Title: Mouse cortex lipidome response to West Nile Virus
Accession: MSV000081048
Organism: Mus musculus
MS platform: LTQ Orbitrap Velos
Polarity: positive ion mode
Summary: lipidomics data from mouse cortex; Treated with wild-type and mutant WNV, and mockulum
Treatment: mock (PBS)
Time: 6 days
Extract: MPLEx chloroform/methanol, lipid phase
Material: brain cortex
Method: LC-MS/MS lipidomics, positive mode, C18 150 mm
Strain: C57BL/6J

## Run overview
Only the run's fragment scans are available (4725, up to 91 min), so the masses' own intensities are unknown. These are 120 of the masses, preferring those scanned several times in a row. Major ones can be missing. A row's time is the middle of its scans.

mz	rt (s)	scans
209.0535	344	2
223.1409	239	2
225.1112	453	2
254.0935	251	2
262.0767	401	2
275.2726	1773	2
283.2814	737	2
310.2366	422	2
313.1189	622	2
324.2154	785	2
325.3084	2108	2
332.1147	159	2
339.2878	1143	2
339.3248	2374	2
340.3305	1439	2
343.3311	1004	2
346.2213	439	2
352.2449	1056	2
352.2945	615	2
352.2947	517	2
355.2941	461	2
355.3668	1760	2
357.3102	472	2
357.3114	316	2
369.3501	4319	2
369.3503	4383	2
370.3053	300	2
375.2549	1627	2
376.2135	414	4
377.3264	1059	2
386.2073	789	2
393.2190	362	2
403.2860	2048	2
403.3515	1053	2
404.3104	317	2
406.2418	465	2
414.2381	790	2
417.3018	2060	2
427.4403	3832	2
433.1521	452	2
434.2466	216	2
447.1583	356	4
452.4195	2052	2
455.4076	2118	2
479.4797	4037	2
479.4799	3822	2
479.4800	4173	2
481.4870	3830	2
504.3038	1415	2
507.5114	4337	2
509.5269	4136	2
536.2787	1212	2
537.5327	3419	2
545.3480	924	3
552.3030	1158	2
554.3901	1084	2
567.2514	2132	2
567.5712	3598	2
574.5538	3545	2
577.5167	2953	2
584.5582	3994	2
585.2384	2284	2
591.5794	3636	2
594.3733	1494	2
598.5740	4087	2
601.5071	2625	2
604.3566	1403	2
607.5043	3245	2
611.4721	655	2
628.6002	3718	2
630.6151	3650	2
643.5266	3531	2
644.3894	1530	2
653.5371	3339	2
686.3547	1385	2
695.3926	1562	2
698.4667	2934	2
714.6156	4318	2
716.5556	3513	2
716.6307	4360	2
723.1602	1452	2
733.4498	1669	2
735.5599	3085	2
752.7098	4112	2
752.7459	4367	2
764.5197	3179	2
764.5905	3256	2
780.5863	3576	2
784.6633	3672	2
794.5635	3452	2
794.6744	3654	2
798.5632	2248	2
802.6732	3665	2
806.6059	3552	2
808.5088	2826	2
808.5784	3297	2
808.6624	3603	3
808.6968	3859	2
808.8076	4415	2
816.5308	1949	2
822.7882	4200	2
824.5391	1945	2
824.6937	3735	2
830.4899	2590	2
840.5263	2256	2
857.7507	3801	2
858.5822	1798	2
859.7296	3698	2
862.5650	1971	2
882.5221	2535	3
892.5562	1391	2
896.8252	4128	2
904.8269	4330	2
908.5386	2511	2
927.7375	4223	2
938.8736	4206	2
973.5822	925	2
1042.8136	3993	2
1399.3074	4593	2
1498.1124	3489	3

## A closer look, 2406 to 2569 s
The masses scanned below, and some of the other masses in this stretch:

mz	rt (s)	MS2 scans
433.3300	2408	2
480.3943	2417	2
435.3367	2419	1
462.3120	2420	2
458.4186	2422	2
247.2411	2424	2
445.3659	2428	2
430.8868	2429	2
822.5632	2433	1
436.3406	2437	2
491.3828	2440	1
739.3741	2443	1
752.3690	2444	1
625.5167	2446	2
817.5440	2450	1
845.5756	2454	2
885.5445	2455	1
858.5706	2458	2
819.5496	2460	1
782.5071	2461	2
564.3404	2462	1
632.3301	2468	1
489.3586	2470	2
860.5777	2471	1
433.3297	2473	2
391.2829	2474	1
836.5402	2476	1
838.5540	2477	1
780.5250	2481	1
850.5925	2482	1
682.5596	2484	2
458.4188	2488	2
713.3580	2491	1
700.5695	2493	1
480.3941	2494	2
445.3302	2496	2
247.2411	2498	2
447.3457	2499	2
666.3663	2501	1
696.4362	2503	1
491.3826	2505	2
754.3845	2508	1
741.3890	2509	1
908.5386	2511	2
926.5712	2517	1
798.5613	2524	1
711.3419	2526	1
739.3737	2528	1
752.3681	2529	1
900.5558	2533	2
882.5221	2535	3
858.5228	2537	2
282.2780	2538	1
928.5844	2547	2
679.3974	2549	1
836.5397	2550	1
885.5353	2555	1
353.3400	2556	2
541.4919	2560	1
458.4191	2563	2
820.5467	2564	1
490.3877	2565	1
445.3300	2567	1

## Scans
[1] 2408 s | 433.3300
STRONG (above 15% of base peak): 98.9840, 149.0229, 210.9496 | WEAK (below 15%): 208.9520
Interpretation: Tentative composition C27H45O4+. Some main peaks are unassigned, so the spectrum may be mixed.

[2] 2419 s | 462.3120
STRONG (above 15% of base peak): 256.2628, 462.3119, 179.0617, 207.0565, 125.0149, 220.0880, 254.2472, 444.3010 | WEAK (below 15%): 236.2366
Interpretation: C27H45NO3P+ fits the precursor's mass; [M+H]+ of C27H44NO3P. Structure not assigned.
Assigned peaks:
- 462.3119 C27H45NO3P+ precursor
- 236.2366 C16H30N+

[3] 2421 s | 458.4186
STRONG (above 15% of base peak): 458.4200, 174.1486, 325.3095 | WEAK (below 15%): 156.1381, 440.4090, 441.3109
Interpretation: Likely formula C27H55NO4 ([M+H]+, ion C27H56NO4+). Confidence 0.94.
Assigned peaks:
- 458.4200 C27H56NO4+ precursor
- 440.4090 C27H54NO3+ (H2O lost)
- 325.3095 C21H41O2+ (C6H15NO2 lost)
- 174.1486 C9H20NO2+
- 156.1381 C9H18NO+
Candidates for C27H55NO4 [M+H]+, with the chance of each:
- CCCCCCCCCCCCCCCCCC(=O)OC(C)CN(CC(C)O)CC(C)O (in silico), p=0.10
- none of these, p=0.90

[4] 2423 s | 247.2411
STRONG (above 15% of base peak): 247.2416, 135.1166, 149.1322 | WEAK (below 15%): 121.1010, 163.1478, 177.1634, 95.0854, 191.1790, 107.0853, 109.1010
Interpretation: Ion formula C18H31+; adduct and structure open. Confidence 1.00.
Assigned peaks:
- 247.2416 C18H31+ precursor
- 191.1790 C14H23+ (C4H8 lost)
- 177.1634 C13H21+ (C5H10 lost)
- 163.1478 C12H19+ (C6H12 lost)
- 149.1322 C11H17+ (C7H14 lost)
- 135.1166 C10H15+ (C8H16 lost)
- 121.1010 C9H13+ (C9H18 lost)
- 109.1010 C8H13+ (C10H18 lost)
- 107.0853 C8H11+ (C10H20 lost)
- 95.0854 C7H11+ (C11H20 lost)

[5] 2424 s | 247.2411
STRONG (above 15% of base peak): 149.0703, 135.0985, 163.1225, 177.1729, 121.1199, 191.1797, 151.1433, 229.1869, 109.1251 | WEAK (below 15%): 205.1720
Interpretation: Ion formula C18H31+; adduct and structure open. A better scan would help confirm this. Some main peaks are unassigned, so the spectrum may be mixed.

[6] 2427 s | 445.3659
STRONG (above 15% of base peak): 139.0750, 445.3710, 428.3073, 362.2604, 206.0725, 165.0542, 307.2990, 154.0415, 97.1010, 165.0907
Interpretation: By mass alone: 97.1010 C7H13+. No formula scored well. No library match.

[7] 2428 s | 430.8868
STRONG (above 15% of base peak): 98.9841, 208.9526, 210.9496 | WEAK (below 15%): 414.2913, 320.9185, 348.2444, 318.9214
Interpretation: Likely inorganic or metal-containing ion. A better scan would help confirm this. Confidence 0.78.

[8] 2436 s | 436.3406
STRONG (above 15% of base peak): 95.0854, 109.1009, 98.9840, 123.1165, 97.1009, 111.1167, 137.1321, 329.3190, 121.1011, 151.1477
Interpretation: Tentative composition C26H46NO4+. A better scan would help confirm this. Confidence 0.68.
Assigned peaks:
- 329.3190 C24H41+ (C2H5NO4 lost)
- 151.1477 C11H19+
- 137.1321 C10H17+
- 123.1165 C9H15+
- 121.1011 C9H13+
- 111.1167 C8H15+
- 109.1009 C8H13+
- 97.1009 C7H13+
- 95.0854 C7H11+
Candidates for C26H42O4 [M+NH4]+, with the chance of each:
- Maxacalcitol, C=C1C(=CC=C2CCCC3(C)C2CCC3C(C)OCCC(C)(C)O)CC(O)CC1O, p=0.21
- none of these, p=0.79

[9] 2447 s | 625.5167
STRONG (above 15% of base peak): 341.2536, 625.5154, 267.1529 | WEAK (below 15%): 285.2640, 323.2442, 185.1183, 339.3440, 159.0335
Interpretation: Ion formula C41H69O4+; adduct and structure open. A better scan would help confirm this. Some main peaks are unassigned, so the spectrum may be mixed.

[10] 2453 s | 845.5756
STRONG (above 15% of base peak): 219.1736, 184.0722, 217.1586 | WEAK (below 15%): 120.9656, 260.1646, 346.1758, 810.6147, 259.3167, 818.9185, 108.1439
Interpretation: Tentatively the lipid PC 40:9 (C48H78NO8P, [M+NH4]+). A better scan would help confirm this. Confidence 0.69.
Assigned peaks:
- 346.1758 C16H29NO5P+
- 260.1646 C16H22NO2+
- 219.1736 C15H23O+
- 217.1586 C15H21O+
- 184.0722 C5H15NO4P+

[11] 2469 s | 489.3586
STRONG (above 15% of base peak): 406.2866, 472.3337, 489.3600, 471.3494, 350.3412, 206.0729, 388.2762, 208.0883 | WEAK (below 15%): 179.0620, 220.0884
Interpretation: Losses from the precursor: NH3 to 472.3337, H2O to 471.3494. Tentative formulas, best first: C30H50ClN2O+ 0.27. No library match.

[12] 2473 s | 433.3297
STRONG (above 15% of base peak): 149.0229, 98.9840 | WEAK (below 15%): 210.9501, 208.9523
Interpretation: Tentative composition C27H45O4+. Confidence 0.58.
Assigned peaks:
- 149.0229 C8H5O3+
Candidates for C27H44O4 [M+H]+, with the chance of each:
- 2-O-decyl 1-O-nonyl benzene-1,2-dicarboxylate, CCCCCCCCCCOC(=O)c1ccccc1C(=O)OCCCCCCCCC, p=0.16
- none of these, p=0.84

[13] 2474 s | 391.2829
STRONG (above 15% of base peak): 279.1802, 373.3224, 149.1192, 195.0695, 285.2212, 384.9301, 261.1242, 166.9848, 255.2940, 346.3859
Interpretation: Tentative composition C24H39O4+. A better scan would help confirm this.

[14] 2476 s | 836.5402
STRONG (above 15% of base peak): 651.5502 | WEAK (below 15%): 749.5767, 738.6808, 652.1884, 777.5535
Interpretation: Tentatively the lipid PS 40:6 (C46H78NO10P, [M+H]+). A better scan would help confirm this. Confidence 0.60.

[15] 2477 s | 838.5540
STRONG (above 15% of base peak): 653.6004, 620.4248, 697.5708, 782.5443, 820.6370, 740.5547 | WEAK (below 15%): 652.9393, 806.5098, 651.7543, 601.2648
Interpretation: Tentatively the lipid PS 40:5 (C46H80NO10P, [M+H]+). A better scan would help confirm this. Confidence 0.68.
Assigned peaks:
- 806.5098 C45H75O10P+•
- 782.5443 C44H79O9P+•
- 740.5547 C42H79NO7P+ (C4H2O3 lost)
- 620.4248 C32H63NO8P+

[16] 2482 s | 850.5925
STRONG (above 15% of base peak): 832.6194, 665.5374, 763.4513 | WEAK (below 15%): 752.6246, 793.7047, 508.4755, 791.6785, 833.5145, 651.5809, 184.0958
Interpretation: Tentative composition C48H85NO9P+. A better scan would help confirm this. Some main peaks are unassigned, so the spectrum may be mixed.

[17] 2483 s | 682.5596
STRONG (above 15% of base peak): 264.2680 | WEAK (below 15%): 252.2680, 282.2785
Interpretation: Likely the lipid HexCer 34:1;O2 (C40H77NO8, [M+H-H2O]+). Confidence 0.72.
Assigned peaks:
- 282.2785 C18H36NO+
- 264.2680 C18H34N+
- 252.2680 C17H34N+

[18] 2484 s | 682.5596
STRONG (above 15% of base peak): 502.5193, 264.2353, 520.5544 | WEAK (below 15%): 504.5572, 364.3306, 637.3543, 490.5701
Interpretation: Likely inorganic or metal-containing ion. Confidence 0.80.

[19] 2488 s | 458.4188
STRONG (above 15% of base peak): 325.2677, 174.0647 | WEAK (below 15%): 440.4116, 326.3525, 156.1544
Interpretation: Ion formula C27H56NO4+; adduct and structure open. A better scan would help confirm this. Some main peaks are unassigned, so the spectrum may be mixed.

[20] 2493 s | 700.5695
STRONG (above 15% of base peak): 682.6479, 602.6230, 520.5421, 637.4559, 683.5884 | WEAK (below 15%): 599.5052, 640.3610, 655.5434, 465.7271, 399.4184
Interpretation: Tentative composition C40H78NO8+. Some main peaks are unassigned, so the spectrum may be mixed.

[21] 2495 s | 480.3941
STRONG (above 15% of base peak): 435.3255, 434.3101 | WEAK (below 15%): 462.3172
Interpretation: Tentative formulas, best first: C31H50N3O+ 0.08. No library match.

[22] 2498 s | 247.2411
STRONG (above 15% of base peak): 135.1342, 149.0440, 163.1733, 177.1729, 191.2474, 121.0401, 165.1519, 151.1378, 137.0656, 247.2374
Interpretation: Ion formula C18H31+; adduct and structure open. A better scan would help confirm this. Some main peaks are unassigned, so the spectrum may be mixed.

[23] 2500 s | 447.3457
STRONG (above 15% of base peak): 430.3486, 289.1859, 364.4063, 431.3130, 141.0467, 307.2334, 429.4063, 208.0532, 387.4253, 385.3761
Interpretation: Tentative composition C28H47O4+. A better scan would help confirm this. Some main peaks are unassigned, so the spectrum may be mixed.

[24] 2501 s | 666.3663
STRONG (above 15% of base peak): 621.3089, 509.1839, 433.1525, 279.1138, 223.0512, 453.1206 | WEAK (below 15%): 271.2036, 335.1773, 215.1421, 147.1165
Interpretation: Losses from the precursor: C2H7N to 621.3089. By mass alone: 147.1165 C11H15+. No formula scored well. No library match.

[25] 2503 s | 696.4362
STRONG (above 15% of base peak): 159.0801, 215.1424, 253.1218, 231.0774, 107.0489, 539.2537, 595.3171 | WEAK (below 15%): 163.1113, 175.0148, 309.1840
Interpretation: By mass alone: 163.1113 C11H15O+, 107.0489 C7H7O+. Tentative formulas, best first: C41H63NO6P+ 0.20. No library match.

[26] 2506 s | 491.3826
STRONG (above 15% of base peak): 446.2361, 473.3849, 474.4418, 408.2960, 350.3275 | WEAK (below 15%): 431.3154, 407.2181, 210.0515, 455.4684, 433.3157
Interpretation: Tentative composition C29H51N2O4+. A better scan would help confirm this. Some main peaks are unassigned, so the spectrum may be mixed.

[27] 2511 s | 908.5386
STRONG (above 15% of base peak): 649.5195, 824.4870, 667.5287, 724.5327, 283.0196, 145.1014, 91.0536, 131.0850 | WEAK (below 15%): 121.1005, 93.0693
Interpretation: By mass alone: 145.1014 C11H13+, 131.0850 C10H11+, 121.1005 C9H13+, 93.0693 C7H9+, 91.0536 C7H7+. Possible markers: 91.0536 (benzyl or tropylium). No formula scored well. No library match.

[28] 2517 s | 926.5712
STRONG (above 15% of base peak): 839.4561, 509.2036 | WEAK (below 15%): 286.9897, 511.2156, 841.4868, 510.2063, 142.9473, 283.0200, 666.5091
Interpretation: Ion formula C49H85NO13P+; adduct and structure open. This ion alone may not settle the call.

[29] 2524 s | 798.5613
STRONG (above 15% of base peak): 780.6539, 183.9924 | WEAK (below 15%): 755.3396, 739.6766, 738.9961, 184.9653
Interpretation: Tentative composition C44H81NO9P+. A better scan would help confirm this. Some main peaks are unassigned, so the spectrum may be mixed.

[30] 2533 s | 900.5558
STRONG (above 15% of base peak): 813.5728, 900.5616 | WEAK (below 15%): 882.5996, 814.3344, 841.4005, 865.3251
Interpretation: Tentative composition C47H83NO13P+. This ion alone may not settle the call.

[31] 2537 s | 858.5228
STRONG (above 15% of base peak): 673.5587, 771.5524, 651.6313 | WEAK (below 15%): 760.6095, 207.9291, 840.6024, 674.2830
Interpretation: Ion formula C46H78NNaO10P+; adduct and structure open. A better scan would help confirm this.

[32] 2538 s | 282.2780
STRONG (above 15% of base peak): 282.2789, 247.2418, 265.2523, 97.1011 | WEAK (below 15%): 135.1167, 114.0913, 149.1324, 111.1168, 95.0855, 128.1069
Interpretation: Tentatively the lipid FA 18:1 amide (C18H35NO, [M+H]+). Confidence 0.53.
Assigned peaks:
- 282.2789 C18H36NO+ precursor
- 265.2523 C18H33O+ (NH3 lost)
- 247.2418 C18H31+ (H2O + NH3 lost)
- 149.1324 C11H17+
- 135.1167 C10H15+
- 128.1069 C7H14NO+ (C11H22 lost)
- 114.0913 C6H12NO+ (C12H24 lost)
- 111.1168 C8H15+ (C10H21NO lost)
- 97.1011 C7H13+ (C11H23NO lost)
- 95.0855 C7H11+ (C11H25NO lost)

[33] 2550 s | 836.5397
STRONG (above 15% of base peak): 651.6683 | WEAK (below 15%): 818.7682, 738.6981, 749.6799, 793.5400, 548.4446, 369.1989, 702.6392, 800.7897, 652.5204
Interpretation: Ion formula C46H79NO10P+; adduct and structure open. A better scan would help confirm this. Some main peaks are unassigned, so the spectrum may be mixed.

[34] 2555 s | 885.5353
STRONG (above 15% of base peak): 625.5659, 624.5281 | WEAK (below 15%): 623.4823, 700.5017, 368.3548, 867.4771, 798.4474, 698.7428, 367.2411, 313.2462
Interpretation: Tentative composition C47H80O13P+. The selected precursor is its M+2 isotope peak.

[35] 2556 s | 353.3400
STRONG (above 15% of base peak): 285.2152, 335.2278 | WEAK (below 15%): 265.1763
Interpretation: Ion formula C23H45O2+; adduct and structure open. A better scan would help confirm this. Some main peaks are unassigned, so the spectrum may be mixed.

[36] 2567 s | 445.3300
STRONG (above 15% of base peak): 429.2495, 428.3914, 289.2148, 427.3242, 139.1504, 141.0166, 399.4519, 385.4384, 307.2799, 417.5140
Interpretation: Tentative composition C28H45O4+. A better scan would help confirm this.

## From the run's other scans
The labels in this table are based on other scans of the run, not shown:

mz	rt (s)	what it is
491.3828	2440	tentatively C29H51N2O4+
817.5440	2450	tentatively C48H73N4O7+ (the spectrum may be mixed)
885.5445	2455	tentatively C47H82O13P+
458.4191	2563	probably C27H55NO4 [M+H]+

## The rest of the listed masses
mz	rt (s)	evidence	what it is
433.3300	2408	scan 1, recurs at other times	tentatively C27H45O4+ (the spectrum may be mixed) (perhaps background, or a peak's tail)
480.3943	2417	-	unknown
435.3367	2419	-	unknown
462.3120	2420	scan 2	probably C27H44NO3P [M+H]+
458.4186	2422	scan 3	probably C27H55NO4 [M+H]+
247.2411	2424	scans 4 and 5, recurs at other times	C18H31+ (perhaps background, or a peak's tail)
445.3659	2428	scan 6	unknown
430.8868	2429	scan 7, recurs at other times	probably an inorganic or metal-containing ion (perhaps background, or a peak's tail)
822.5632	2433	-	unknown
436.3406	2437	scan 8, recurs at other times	tentatively C26H46NO4+ (perhaps background, or a peak's tail)
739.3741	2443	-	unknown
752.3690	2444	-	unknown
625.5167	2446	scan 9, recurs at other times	probably C41H69O4+ (the spectrum may be mixed) (perhaps background, or a peak's tail)
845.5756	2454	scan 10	tentatively PC 40:9, C48H78NO8P [M+NH4]+
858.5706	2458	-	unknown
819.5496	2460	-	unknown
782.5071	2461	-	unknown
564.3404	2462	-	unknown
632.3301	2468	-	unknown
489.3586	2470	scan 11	unknown
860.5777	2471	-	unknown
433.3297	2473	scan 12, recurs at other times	tentatively C27H45O4+ (perhaps background, or a peak's tail)
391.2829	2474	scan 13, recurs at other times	tentatively C24H39O4+ (perhaps background, or a peak's tail)
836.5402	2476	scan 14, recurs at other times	tentatively PS 40:6, C46H78NO10P [M+H]+ (perhaps background, or a peak's tail)
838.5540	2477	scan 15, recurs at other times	tentatively PS 40:5, C46H80NO10P [M+H]+ (perhaps background, or a peak's tail)
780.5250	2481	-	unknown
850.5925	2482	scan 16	tentatively C48H85NO9P+ (the spectrum may be mixed)
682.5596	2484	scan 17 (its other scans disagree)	likely HexCer 34:1;O2, C40H77NO8 [M+H-H2O]+
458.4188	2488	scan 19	probably C27H56NO4+ (the spectrum may be mixed)
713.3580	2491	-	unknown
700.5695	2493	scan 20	tentatively C40H78NO8+ (the spectrum may be mixed)
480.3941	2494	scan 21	unknown
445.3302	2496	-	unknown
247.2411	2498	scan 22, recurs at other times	probably C18H31+ (the spectrum may be mixed) (perhaps background, or a peak's tail)
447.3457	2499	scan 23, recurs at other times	tentatively C28H47O4+ (the spectrum may be mixed) (perhaps background, or a peak's tail)
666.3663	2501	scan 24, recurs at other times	unknown (perhaps background, or a peak's tail)
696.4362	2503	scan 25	unknown
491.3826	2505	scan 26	tentatively C29H51N2O4+ (the spectrum may be mixed)
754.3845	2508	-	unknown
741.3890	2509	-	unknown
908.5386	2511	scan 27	unknown
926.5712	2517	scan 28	probably C49H85NO13P+
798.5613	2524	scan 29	tentatively C44H81NO9P+ (the spectrum may be mixed)
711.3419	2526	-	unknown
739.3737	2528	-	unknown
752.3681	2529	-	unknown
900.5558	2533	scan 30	tentatively C47H83NO13P+
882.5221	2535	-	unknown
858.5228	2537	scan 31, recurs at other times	probably C46H78NNaO10P+ (perhaps background, or a peak's tail)
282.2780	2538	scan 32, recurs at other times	tentatively FA 18:1 amide, C18H35NO [M+H]+, usually a lab contaminant (perhaps background, or a peak's tail)
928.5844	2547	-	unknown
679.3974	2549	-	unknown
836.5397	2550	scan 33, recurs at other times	probably C46H79NO10P+ (the spectrum may be mixed) (perhaps background, or a peak's tail)
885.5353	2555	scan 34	perhaps an isotope peak of C47H80O13P+
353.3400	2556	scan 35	probably C23H45O2+ (the spectrum may be mixed)
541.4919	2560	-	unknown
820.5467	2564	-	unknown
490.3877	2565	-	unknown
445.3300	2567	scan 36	tentatively C28H45O4+